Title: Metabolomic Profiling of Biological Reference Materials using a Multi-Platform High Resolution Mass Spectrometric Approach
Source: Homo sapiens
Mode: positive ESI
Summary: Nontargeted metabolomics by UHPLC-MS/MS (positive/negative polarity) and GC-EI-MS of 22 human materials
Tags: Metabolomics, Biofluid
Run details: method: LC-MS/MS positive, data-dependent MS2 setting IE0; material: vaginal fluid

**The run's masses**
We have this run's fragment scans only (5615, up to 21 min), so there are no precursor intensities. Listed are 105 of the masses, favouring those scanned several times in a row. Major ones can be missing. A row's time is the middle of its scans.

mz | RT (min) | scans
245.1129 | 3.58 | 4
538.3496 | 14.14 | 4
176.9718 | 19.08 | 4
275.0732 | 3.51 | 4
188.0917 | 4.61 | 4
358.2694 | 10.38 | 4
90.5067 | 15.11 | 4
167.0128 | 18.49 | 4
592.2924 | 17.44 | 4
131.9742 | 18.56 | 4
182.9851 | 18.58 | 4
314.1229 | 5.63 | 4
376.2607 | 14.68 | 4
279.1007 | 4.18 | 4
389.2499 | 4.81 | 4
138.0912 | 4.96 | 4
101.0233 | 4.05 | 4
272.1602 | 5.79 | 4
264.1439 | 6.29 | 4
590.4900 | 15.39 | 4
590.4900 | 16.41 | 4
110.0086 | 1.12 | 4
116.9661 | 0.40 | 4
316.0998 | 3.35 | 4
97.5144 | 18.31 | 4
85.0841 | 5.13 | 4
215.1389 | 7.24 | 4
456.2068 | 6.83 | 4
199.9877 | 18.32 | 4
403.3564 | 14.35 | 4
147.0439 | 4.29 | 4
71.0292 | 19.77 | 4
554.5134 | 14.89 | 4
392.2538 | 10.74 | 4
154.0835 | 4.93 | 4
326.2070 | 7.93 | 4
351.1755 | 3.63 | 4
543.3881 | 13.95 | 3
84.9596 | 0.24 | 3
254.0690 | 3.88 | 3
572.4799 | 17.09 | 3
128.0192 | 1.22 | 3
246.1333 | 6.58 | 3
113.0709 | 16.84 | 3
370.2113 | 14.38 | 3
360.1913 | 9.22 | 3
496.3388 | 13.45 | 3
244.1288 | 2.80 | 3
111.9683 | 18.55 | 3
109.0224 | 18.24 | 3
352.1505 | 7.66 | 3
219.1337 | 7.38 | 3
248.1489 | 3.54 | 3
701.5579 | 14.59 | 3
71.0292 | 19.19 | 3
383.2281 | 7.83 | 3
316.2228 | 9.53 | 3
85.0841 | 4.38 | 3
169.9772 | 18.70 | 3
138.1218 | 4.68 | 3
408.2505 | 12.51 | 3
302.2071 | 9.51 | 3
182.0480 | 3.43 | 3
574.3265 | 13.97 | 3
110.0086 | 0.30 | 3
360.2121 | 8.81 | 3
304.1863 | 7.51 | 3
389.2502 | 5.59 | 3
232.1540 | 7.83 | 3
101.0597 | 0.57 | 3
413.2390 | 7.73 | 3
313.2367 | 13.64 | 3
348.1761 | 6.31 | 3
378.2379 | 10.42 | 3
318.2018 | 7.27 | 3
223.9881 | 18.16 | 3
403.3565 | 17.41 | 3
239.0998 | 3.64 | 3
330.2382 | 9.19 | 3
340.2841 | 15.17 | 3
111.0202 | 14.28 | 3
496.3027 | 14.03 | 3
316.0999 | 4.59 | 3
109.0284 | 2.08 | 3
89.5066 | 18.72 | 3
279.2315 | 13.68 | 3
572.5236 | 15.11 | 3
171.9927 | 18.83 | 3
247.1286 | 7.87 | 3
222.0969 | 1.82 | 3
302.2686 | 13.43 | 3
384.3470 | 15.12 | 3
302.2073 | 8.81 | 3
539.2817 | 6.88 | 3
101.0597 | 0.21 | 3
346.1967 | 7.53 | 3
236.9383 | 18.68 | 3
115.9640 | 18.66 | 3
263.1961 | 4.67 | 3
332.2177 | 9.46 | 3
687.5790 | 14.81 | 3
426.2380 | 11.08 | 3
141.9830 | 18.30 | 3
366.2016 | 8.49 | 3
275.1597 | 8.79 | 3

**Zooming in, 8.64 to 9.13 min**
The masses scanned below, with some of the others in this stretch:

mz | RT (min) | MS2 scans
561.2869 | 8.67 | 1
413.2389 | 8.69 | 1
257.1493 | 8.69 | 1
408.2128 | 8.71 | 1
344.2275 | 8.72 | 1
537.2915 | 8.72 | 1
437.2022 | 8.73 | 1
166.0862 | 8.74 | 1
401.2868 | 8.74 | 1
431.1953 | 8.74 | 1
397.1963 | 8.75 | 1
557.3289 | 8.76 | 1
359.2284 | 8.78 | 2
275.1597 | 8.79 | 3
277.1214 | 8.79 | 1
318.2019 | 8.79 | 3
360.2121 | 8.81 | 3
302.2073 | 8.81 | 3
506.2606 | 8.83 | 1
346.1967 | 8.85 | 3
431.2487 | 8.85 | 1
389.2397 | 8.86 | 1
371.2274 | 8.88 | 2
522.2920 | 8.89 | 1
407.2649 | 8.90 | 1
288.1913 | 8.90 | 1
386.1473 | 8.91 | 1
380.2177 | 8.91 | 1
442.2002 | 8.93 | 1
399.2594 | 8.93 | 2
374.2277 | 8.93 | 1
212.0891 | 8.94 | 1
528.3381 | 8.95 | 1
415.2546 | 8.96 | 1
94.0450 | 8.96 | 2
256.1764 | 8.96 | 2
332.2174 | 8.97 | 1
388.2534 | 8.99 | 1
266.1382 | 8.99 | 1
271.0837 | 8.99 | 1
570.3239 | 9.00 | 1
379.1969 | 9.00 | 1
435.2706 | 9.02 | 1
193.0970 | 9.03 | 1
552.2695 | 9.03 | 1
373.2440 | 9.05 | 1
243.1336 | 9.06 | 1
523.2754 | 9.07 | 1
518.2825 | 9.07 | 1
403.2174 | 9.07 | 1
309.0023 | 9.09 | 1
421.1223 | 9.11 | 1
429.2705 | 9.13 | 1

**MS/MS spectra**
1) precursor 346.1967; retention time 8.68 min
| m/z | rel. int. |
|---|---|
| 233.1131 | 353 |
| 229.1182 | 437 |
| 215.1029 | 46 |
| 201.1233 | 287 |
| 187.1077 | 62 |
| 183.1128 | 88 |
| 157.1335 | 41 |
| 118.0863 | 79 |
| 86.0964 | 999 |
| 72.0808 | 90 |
Ion C15H28N3O6+, likely [M+H]+ of C15H27N3O6; structure open.
Possible structures for C15H27N3O6 [M+H]+ (probability):
  48% Ile-Asp-Val, CCC(C)C(N)C(=O)NC(CC(=O)O)C(=O)NC(C(=O)O)C(C)C
  17% Leu-Asp-Val, CC(C)CC(N)C(=O)NC(CC(=O)O)C(=O)NC(C(=O)O)C(C)C
  35% not listed
Annotated peaks:
  m/z 233.1131 C9H17N2O5+
  m/z 229.1182 C10H17N2O4+
  m/z 215.1029 C9H15N2O4+
  m/z 201.1233 C9H17N2O3+
  m/z 187.1077 C8H15N2O3+
  m/z 183.1128 C9H15N2O2+
  m/z 157.1335 C8H17N2O+
  m/z 118.0863 C5H12NO2+
  m/z 86.0964 C5H12N+
  m/z 72.0808 C4H10N+

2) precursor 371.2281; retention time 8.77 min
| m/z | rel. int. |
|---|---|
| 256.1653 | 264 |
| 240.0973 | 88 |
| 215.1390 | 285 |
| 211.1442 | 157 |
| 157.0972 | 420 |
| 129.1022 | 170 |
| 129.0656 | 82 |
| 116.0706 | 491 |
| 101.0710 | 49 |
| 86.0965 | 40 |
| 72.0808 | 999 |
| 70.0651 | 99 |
Ion C17H31N4O5+, likely [M+H]+ of C17H30N4O5; structure open. Likely class: Polypeptides.
Possible structures for C17H30N4O5 [M+H]+ (probability):
  16% CC(C)C(N)C(=O)NCC(=O)NC(C(=O)N1CCCC1C(=O)O)C(C)C (in silico)
  4% CC(C)C(NC(=O)CN)C(=O)NC(C(=O)N1CCCC1C(=O)O)C(C)C (in silico)
  80% not listed
Annotated peaks:
  m/z 256.1653 C12H22N3O3+
  m/z 240.0973 C10H14N3O4+
  m/z 215.1390 C10H19N2O3+
  m/z 211.1442 C11H19N2O2+
  m/z 157.0972 C7H13N2O2+
  m/z 129.1022 C6H13N2O+
  m/z 129.0656 C5H9N2O2+
  m/z 116.0706 C5H10NO2+
  m/z 101.0710 C4H9N2O+
  m/z 72.0808 C4H10N+
  m/z 70.0651 C4H8N+

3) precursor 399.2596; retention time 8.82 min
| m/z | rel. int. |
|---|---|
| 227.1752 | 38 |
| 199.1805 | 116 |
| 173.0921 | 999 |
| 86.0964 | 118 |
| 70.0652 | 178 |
Ion C19H35N4O5+, likely [M+H]+ of C19H34N4O5; structure open.
Annotated peaks:
  m/z 199.1805 C11H23N2O+
  m/z 173.0921 C7H13N2O3+
  m/z 86.0964 C5H12N+
  m/z 70.0652 C4H8N+

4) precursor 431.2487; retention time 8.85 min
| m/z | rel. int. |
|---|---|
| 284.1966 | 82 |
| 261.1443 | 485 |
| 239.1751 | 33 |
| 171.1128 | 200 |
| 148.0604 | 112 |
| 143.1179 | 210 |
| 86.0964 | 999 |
Ion C19H35N4O7+, likely [M+H]+ of C19H34N4O7; structure open.
Possible structures for C19H34N4O7 [M+H]+ (probability):
  8% CCC(C)C(NC(=O)CN)C(=O)NC(C(=O)NC(CCC(=O)O)C(=O)O)C(C)CC (in silico)
  4% CCC(C)C(NC(=O)CN)C(=O)NC(CC(C)C)C(=O)NC(CCC(=O)O)C(=O)O (in silico)
  4% CC(C)CC(N)C(=O)NCC(=O)NC(CC(C)C)C(=O)NC(CCC(=O)O)C(=O)O
  84% not listed
Annotated peaks:
  m/z 284.1966 C14H26N3O3+
  m/z 261.1443 C11H21N2O5+
  m/z 171.1128 C8H15N2O2+
  m/z 148.0604 C5H10NO4+
  m/z 143.1179 C7H15N2O+
  m/z 86.0964 C5H12N+

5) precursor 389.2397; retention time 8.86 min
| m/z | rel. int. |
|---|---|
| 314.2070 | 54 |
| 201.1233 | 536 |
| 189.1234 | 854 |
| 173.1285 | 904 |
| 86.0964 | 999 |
Ion C17H33N4O6+, likely [M+H]+ of C17H32N4O6; structure open. Likely class: Polypeptides.
Possible structures for C17H32N4O6 [M+H]+ (probability):
  12% CC(C)CC(NC(=O)C(N)CO)C(=O)NC(CC(C)C)C(=O)NCC(=O)O (in silico)
  3% CCC(C)C(NC(=O)C(N)CO)C(=O)NC(CC(C)C)C(=O)NCC(=O)O (in silico)
  85% not listed
Annotated peaks:
  m/z 314.2070 C15H28N3O4+
  m/z 201.1233 C9H17N2O3+
  m/z 189.1234 C8H17N2O3+
  m/z 173.1285 C8H17N2O2+
  m/z 86.0964 C5H12N+

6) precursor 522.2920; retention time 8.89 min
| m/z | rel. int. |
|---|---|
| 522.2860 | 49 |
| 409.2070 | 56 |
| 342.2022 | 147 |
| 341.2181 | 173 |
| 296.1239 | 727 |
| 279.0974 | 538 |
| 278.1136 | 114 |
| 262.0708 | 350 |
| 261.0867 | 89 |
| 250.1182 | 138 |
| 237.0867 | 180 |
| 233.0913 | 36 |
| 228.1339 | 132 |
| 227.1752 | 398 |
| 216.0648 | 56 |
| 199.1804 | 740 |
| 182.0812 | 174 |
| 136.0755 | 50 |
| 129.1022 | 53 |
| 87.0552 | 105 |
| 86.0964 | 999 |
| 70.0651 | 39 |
Ion C25H40N5O7+, likely [M+H]+ of C25H39N5O7; structure open.
Annotated peaks:
  m/z 522.2860 C25H40N5O7+ precursor
  m/z 409.2070 C19H29N4O6+
  m/z 342.2022 C16H28N3O5+
  m/z 341.2181 C16H29N4O4+
  m/z 296.1239 C13H18N3O5+
  m/z 279.0974 C13H15N2O5+
  m/z 278.1136 C13H16N3O4+
  m/z 262.0708 C13H12NO5+
  m/z 261.0867 C13H13N2O4+
  m/z 250.1182 C12H16N3O3+
  m/z 237.0867 C11H13N2O4+
  m/z 228.1339 C10H18N3O3+
  m/z 227.1752 C12H23N2O2+
  m/z 216.0648 C12H10NO3+
  m/z 199.1804 C11H23N2O+
  m/z 182.0812 C9H12NO3+
  m/z 136.0755 C8H10NO+
  m/z 129.1022 C6H13N2O+
  m/z 87.0552 C3H7N2O+
  m/z 86.0964 C5H12N+

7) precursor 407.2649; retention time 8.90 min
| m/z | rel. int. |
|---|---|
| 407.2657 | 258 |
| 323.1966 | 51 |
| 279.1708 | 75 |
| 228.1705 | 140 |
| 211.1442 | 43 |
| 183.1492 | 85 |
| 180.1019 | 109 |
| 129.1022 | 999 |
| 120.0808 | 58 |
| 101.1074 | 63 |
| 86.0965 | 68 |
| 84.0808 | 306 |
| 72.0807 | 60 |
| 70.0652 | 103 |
[M+H]+ of C21H34N4O4; a weak lead is Lys-Phe-Leu, CC(C)CC(NC(=O)C(Cc1ccccc1)NC(=O)C(N)CCCCN)C(=O)O or something close to it.
Possible structures for C21H34N4O4 [M+H]+ (probability):
  8% Lys-Phe-Leu, CC(C)CC(NC(=O)C(Cc1ccccc1)NC(=O)C(N)CCCCN)C(=O)O
  5% Lys-Phe-Ile, CCC(C)C(NC(=O)C(Cc1ccccc1)NC(=O)C(N)CCCCN)C(=O)O
  87% not listed
Annotated peaks:
  m/z 407.2657 C21H35N4O4+ precursor
  m/z 323.1966 C17H27N2O4+
  m/z 279.1708 C15H23N2O3+
  m/z 228.1705 C11H22N3O2+
  m/z 211.1442 C11H19N2O2+
  m/z 183.1492 C10H19N2O+
  m/z 180.1019 C10H14NO2+
  m/z 129.1022 C6H13N2O+
  m/z 120.0808 C8H10N+
  m/z 101.1074 C5H13N2+
  m/z 86.0965 C5H12N+
  m/z 84.0808 C5H10N+
  m/z 72.0807 C4H10N+
  m/z 70.0652 C4H8N+

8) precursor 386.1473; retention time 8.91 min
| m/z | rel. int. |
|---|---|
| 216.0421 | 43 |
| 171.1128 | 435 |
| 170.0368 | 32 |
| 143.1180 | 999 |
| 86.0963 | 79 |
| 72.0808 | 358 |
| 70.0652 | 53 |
Ion C17H25ClN3O5+, likely [M+H]+ of C17H24ClN3O5; structure open. Likely class: Carboxylic acids and derivatives.
Possible structures for C17H24ClN3O5 [M+H]+ (probability):
  20% CC(N)C(=O)NC(C(=O)NC(Cc1ccc(O)c(Cl)c1)C(=O)O)C(C)C (in silico)
  80% not listed
Annotated peaks:
  m/z 216.0421 C9H11ClNO3+
  m/z 171.1128 C8H15N2O2+
  m/z 143.1180 C7H15N2O+
  m/z 86.0963 C5H12N+
  m/z 72.0808 C4H10N+
  m/z 70.0652 C4H8N+

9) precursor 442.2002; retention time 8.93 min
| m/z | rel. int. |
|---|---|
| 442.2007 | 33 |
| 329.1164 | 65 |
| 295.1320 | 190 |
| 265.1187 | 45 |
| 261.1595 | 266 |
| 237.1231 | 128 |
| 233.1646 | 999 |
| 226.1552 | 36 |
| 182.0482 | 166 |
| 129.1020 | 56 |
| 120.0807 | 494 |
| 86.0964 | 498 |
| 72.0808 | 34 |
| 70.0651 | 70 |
Ion C20H32N3O6S+, likely [M+H]+ of C20H31N3O6S; structure open.
Annotated peaks:
  m/z 442.2007 C20H32N3O6S+ precursor
  m/z 329.1164 C14H21N2O5S+
  m/z 265.1187 C13H17N2O4+
  m/z 261.1595 C15H21N2O2+
  m/z 237.1231 C12H17N2O3+
  m/z 233.1646 C14H21N2O+
  m/z 182.0482 C5H12NO4S+
  m/z 129.1020 C6H13N2O+
  m/z 120.0807 C8H10N+
  m/z 86.0964 C5H12N+
  m/z 70.0651 C4H8N+

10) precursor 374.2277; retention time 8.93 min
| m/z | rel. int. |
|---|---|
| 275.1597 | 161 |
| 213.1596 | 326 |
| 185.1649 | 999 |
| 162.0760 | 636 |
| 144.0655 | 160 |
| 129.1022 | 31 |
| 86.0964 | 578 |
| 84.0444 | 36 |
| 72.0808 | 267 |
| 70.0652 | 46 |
Ion C17H32N3O6+, likely [M+H]+ of C17H31N3O6; structure open.
Annotated peaks:
  m/z 275.1597 C12H23N2O5+
  m/z 213.1596 C11H21N2O2+
  m/z 185.1649 C10H21N2O+
  m/z 162.0760 C6H12NO4+
  m/z 144.0655 C6H10NO3+
  m/z 86.0964 C5H12N+
  m/z 72.0808 C4H10N+
  m/z 70.0652 C4H8N+

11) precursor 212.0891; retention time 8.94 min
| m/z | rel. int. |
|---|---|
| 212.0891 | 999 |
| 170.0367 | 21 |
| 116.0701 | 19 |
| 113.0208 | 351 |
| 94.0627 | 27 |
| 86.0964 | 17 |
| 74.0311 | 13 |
Composition C8H15NNaO4+; not identified further.
Possible structures for C8H15NO4 [M+Na]+ (probability):
  9% 2-(ethoxycarbonylamino)-3-methylbutanoic acid, CCOC(=O)NC(C(=O)O)C(C)C
  4% 2-(carboxymethylamino)-4-methylpentanoic acid, CC(C)CC(NCC(=O)O)C(=O)O
  87% not listed
Annotated peaks:
  m/z 212.0891 C8H15NNaO4+ precursor
  m/z 116.0701 C5H10NO2+
  m/z 113.0208 C3H6NaO3+
  m/z 94.0627 C4H9NNa+
  m/z 86.0964 C5H12N+

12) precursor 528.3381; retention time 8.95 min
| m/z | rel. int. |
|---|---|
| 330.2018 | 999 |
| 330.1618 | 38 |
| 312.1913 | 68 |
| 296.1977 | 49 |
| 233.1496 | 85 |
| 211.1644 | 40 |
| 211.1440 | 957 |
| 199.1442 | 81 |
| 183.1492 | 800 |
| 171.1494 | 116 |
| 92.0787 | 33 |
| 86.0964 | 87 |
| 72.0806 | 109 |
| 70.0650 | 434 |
Ion C25H46N5O7+, likely [M+H]+ of C25H45N5O7; structure open.
Annotated peaks:
  m/z 330.2018 C15H28N3O5+
  m/z 312.1913 C15H26N3O4+
  m/z 296.1977 C15H26N3O3+
  m/z 233.1496 C10H21N2O4+
  m/z 211.1440 C11H19N2O2+
  m/z 199.1442 C10H19N2O2+
  m/z 183.1492 C10H19N2O+
  m/z 171.1494 C9H19N2O+
  m/z 86.0964 C5H12N+
  m/z 72.0806 C4H10N+
  m/z 70.0650 C4H8N+

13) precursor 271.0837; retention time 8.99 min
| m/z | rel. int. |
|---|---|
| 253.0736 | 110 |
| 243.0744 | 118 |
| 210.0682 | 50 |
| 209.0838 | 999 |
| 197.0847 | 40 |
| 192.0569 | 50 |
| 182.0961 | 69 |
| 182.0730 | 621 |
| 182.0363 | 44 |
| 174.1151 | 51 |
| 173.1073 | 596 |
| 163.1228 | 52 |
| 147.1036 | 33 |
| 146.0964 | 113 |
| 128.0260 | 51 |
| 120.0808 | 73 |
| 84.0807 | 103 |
Ion formula probably C12H16ClN2O3+.
Annotated peaks:
  m/z 253.0736 C12H14ClN2O2+
  m/z 210.0682 C11H13ClNO+
  m/z 209.0838 C11H14ClN2+
  m/z 192.0569 C11H11ClN+
  m/z 182.0730 C10H13ClN+
  m/z 182.0363 C9H9ClNO+
  m/z 173.1073 C11H13N2+
  m/z 163.1228 C10H15N2+
  m/z 146.0964 C10H12N+
  m/z 128.0260 C6H7ClN+
  m/z 120.0808 C8H10N+
  m/z 84.0807 C5H10N+

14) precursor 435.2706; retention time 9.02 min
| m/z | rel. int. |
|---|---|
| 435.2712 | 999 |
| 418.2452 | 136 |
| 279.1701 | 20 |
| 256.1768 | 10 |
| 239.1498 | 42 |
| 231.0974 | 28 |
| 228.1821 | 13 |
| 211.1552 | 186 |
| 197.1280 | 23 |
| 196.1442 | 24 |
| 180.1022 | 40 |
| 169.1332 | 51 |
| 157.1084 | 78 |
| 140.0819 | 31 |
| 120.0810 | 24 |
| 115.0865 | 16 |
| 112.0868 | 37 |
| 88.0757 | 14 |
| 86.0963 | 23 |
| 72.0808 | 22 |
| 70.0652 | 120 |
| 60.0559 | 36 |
Ion C21H35N6O4+, likely [M+H]+ of C21H34N6O4; structure open.
Possible structures for C21H34N6O4 [M+H]+ (probability):
  14% COC(=O)C(Cc1ccccc1)NC(=O)C(NC(=O)C(N)CCCN=C(N)N)C(C)C (in silico)
  86% not listed
Annotated peaks:
  m/z 435.2712 C21H35N6O4+ precursor
  m/z 418.2452 C21H32N5O4+
  m/z 279.1701 C15H23N2O3+
  m/z 256.1768 C11H22N5O2+
  m/z 239.1498 C11H19N4O2+
  m/z 228.1821 C10H22N5O+
  m/z 211.1552 C10H19N4O+
  m/z 197.1280 C10H17N2O2+
  m/z 196.1442 C10H18N3O+
  m/z 180.1022 C10H14NO2+
  m/z 169.1332 C9H17N2O+
  m/z 157.1084 C6H13N4O+
  m/z 140.0819 C6H10N3O+
  m/z 120.0810 C8H10N+
  m/z 115.0865 C5H11N2O+
  m/z 112.0868 C5H10N3+
  m/z 88.0757 C4H10NO+
  m/z 86.0963 C5H12N+
  m/z 72.0808 C4H10N+
  m/z 70.0652 C4H8N+

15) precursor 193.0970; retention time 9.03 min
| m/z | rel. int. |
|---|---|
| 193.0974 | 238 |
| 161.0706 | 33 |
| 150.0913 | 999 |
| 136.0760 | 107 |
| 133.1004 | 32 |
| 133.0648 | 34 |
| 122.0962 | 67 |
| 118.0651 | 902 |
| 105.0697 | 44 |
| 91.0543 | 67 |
Composition C10H13N2O2+; not identified further.
Possible structures for C10H12N2O2 [M+H]+ (probability):
  11% COC1NC(=O)NC1c1ccccc1 (in silico)
  89% not listed
Annotated peaks:
  m/z 193.0974 C10H13N2O2+ precursor
  m/z 150.0913 C9H12NO+
  m/z 136.0760 C8H10NO+
  m/z 122.0962 C8H12N+
  m/z 118.0651 C8H8N+
  m/z 105.0697 C8H9+
  m/z 91.0543 C7H7+

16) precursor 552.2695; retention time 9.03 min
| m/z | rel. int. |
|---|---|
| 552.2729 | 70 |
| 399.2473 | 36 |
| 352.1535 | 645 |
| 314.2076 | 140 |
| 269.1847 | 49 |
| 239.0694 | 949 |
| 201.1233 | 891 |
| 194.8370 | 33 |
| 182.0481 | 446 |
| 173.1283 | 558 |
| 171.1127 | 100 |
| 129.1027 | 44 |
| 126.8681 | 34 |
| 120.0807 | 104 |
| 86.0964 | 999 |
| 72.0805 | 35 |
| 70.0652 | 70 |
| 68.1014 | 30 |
Small ions: 173.1283 C8H17N2O2+, 171.1127 C8H15N2O2+, 120.0807 C8H10N+, 86.0964 C5H12N+, 70.0652 C4H8N+. Possible markers: 86.0964 (leucine or isoleucine immonium).

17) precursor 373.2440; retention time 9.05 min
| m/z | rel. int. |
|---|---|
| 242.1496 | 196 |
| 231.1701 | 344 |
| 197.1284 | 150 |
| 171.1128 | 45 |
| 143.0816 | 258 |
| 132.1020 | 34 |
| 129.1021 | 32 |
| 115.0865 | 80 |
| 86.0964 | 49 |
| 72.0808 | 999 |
Ion C17H33N4O5+, likely [M+H]+ of C17H32N4O5; structure open. Likely class: Polypeptides.
Annotated peaks:
  m/z 242.1496 C11H20N3O3+
  m/z 231.1701 C11H23N2O3+
  m/z 197.1284 C10H17N2O2+
  m/z 171.1128 C8H15N2O2+
  m/z 143.0816 C6H11N2O2+
  m/z 115.0865 C5H11N2O+
  m/z 86.0964 C5H12N+
  m/z 72.0808 C4H10N+

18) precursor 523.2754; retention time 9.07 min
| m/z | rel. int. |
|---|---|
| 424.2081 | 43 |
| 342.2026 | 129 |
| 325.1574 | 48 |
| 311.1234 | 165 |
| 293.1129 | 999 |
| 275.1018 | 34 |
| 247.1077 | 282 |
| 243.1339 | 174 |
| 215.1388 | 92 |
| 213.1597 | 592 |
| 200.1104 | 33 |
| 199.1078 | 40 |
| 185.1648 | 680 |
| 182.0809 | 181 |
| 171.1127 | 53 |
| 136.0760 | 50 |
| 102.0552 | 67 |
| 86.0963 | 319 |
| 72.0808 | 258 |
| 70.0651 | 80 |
Ion C25H39N4O8+, likely [M+H]+ of C25H38N4O8; structure open.
Possible structures for C25H38N4O8 [M+H]+ (probability):
  15% CC(C)CC(NC(=O)C(N)C(C)C)C(=O)NC(CCC(=O)O)C(=O)NC(Cc1ccc(O)cc1)C(=O)O (in silico)
  85% not listed
Annotated peaks:
  m/z 424.2081 C20H30N3O7+
  m/z 342.2026 C16H28N3O5+
  m/z 311.1234 C14H19N2O6+
  m/z 293.1129 C14H17N2O5+
  m/z 247.1077 C13H15N2O3+
  m/z 243.1339 C11H19N2O4+
  m/z 215.1388 C10H19N2O3+
  m/z 213.1597 C11H21N2O2+
  m/z 199.1078 C9H15N2O3+
  m/z 185.1648 C10H21N2O+
  m/z 182.0809 C9H12NO3+
  m/z 171.1127 C8H15N2O2+
  m/z 136.0760 C8H10NO+
  m/z 102.0552 C4H8NO2+
  m/z 86.0963 C5H12N+
  m/z 72.0808 C4H10N+
  m/z 70.0651 C4H8N+

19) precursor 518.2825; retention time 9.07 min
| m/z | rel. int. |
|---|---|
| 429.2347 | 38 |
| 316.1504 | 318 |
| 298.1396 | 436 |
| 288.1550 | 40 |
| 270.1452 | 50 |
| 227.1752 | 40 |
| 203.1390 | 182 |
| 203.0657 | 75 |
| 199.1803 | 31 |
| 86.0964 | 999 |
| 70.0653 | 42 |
Ion C22H40N5O9+, likely [M+H]+ of C22H39N5O9; structure open.
Annotated peaks:
  m/z 316.1504 C13H22N3O6+
  m/z 298.1396 C13H20N3O5+
  m/z 288.1550 C12H22N3O5+
  m/z 270.1452 C12H20N3O4+
  m/z 227.1752 C12H23N2O2+
  m/z 203.1390 C9H19N2O3+
  m/z 203.0657 C7H11N2O5+
  m/z 86.0964 C5H12N+
  m/z 70.0653 C4H8N+

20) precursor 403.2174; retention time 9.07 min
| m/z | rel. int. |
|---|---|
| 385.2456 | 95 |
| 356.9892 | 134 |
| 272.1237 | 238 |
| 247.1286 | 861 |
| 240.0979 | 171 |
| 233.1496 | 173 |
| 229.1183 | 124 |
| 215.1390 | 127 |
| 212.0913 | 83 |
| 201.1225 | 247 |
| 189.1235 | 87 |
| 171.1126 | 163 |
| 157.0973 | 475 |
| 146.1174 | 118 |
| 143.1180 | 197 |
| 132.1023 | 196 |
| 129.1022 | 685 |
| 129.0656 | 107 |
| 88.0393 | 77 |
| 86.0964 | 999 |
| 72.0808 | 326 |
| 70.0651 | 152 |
Ion C17H31N4O7+, likely [M+H]+ of C17H30N4O7; structure open.
Annotated peaks:
  m/z 272.1237 C11H18N3O5+
  m/z 247.1286 C10H19N2O5+
  m/z 240.0979 C10H14N3O4+
  m/z 233.1496 C10H21N2O4+
  m/z 229.1183 C10H17N2O4+
  m/z 215.1390 C10H19N2O3+
  m/z 212.0913 C10H14NO4+
  m/z 201.1225 C9H17N2O3+
  m/z 189.1235 C8H17N2O3+
  m/z 171.1126 C8H15N2O2+
  m/z 157.0973 C7H13N2O2+
  m/z 146.1174 C7H16NO2+
  m/z 143.1180 C7H15N2O+
  m/z 132.1023 C6H14NO2+
  m/z 129.1022 C6H13N2O+
  m/z 129.0656 C5H9N2O2+
  m/z 88.0393 C3H6NO2+
  m/z 86.0964 C5H12N+
  m/z 72.0808 C4H10N+
  m/z 70.0651 C4H8N+

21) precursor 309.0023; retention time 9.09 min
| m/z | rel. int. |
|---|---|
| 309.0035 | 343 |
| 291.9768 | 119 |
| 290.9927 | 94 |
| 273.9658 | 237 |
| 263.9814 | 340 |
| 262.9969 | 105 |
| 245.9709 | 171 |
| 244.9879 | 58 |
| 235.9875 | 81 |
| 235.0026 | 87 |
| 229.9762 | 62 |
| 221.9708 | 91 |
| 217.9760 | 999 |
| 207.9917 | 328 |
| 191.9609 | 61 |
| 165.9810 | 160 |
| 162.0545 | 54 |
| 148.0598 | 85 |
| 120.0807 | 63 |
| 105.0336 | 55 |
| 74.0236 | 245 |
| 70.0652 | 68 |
Precursor loses NH3 to 291.9768, H2O + NH3 to 273.9658, CH3NO to 263.9814, CH2O2 to 262.9969. Small ions: 74.0236 C2H4NO2+, 70.0652 C4H8N+.

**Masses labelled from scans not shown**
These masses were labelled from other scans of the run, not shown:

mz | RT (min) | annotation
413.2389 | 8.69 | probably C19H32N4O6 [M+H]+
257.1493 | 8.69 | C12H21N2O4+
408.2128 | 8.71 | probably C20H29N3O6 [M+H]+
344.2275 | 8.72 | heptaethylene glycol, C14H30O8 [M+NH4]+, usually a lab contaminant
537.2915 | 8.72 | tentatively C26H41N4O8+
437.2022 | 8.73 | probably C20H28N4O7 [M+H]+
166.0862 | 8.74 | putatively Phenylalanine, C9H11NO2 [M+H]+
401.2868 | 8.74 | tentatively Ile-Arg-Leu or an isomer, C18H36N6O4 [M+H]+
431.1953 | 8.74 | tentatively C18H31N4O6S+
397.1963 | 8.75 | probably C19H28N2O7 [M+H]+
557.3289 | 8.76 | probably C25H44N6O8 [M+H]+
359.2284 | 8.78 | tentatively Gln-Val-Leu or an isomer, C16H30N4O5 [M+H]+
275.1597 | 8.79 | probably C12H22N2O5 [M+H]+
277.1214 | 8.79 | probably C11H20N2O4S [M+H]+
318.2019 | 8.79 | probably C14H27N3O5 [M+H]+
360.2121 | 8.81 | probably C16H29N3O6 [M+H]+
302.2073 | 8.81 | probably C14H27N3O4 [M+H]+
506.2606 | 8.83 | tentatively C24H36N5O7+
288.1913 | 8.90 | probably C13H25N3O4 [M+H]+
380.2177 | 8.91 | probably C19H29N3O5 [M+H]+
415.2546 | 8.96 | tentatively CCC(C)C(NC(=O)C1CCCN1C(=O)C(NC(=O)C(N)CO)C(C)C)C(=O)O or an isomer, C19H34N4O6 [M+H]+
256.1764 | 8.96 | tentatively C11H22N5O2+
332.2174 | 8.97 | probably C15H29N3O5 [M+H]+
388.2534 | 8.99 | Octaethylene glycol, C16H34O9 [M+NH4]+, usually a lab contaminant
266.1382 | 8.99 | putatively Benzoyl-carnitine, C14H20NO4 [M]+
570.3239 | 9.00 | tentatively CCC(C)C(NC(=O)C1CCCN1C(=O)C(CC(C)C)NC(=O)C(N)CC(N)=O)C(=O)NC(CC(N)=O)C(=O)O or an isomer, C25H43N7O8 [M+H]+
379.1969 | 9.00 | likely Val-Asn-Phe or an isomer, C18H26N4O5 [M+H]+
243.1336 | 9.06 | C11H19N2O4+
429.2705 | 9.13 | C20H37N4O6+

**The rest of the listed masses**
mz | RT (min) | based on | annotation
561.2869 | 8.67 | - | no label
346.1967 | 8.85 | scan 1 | probably C15H27N3O6 [M+H]+
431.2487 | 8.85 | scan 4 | probably C19H34N4O7 [M+H]+
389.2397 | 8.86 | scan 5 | probably C17H32N4O6 [M+H]+
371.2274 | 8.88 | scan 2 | probably C17H30N4O5 [M+H]+
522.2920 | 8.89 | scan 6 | probably C25H39N5O7 [M+H]+
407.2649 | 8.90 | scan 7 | tentatively Lys-Phe-Leu or an isomer, C21H34N4O4 [M+H]+
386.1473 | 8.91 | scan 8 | probably C17H24ClN3O5 [M+H]+
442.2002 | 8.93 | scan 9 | probably C20H31N3O6S [M+H]+
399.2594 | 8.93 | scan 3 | probably C19H34N4O5 [M+H]+
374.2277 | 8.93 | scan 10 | probably C17H31N3O6 [M+H]+
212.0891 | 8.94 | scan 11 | C8H15NNaO4+
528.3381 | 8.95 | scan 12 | probably C25H45N5O7 [M+H]+
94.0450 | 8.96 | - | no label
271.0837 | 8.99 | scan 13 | tentatively C12H16ClN2O3+
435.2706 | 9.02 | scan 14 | probably C21H34N6O4 [M+H]+
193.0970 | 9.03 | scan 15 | C10H13N2O2+
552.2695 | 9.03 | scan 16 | no label
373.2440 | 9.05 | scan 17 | probably C17H32N4O5 [M+H]+
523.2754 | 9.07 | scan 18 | probably C25H38N4O8 [M+H]+
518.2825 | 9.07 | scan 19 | probably C22H39N5O9 [M+H]+
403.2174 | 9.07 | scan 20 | probably C17H30N4O7 [M+H]+
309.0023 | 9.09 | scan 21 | no label
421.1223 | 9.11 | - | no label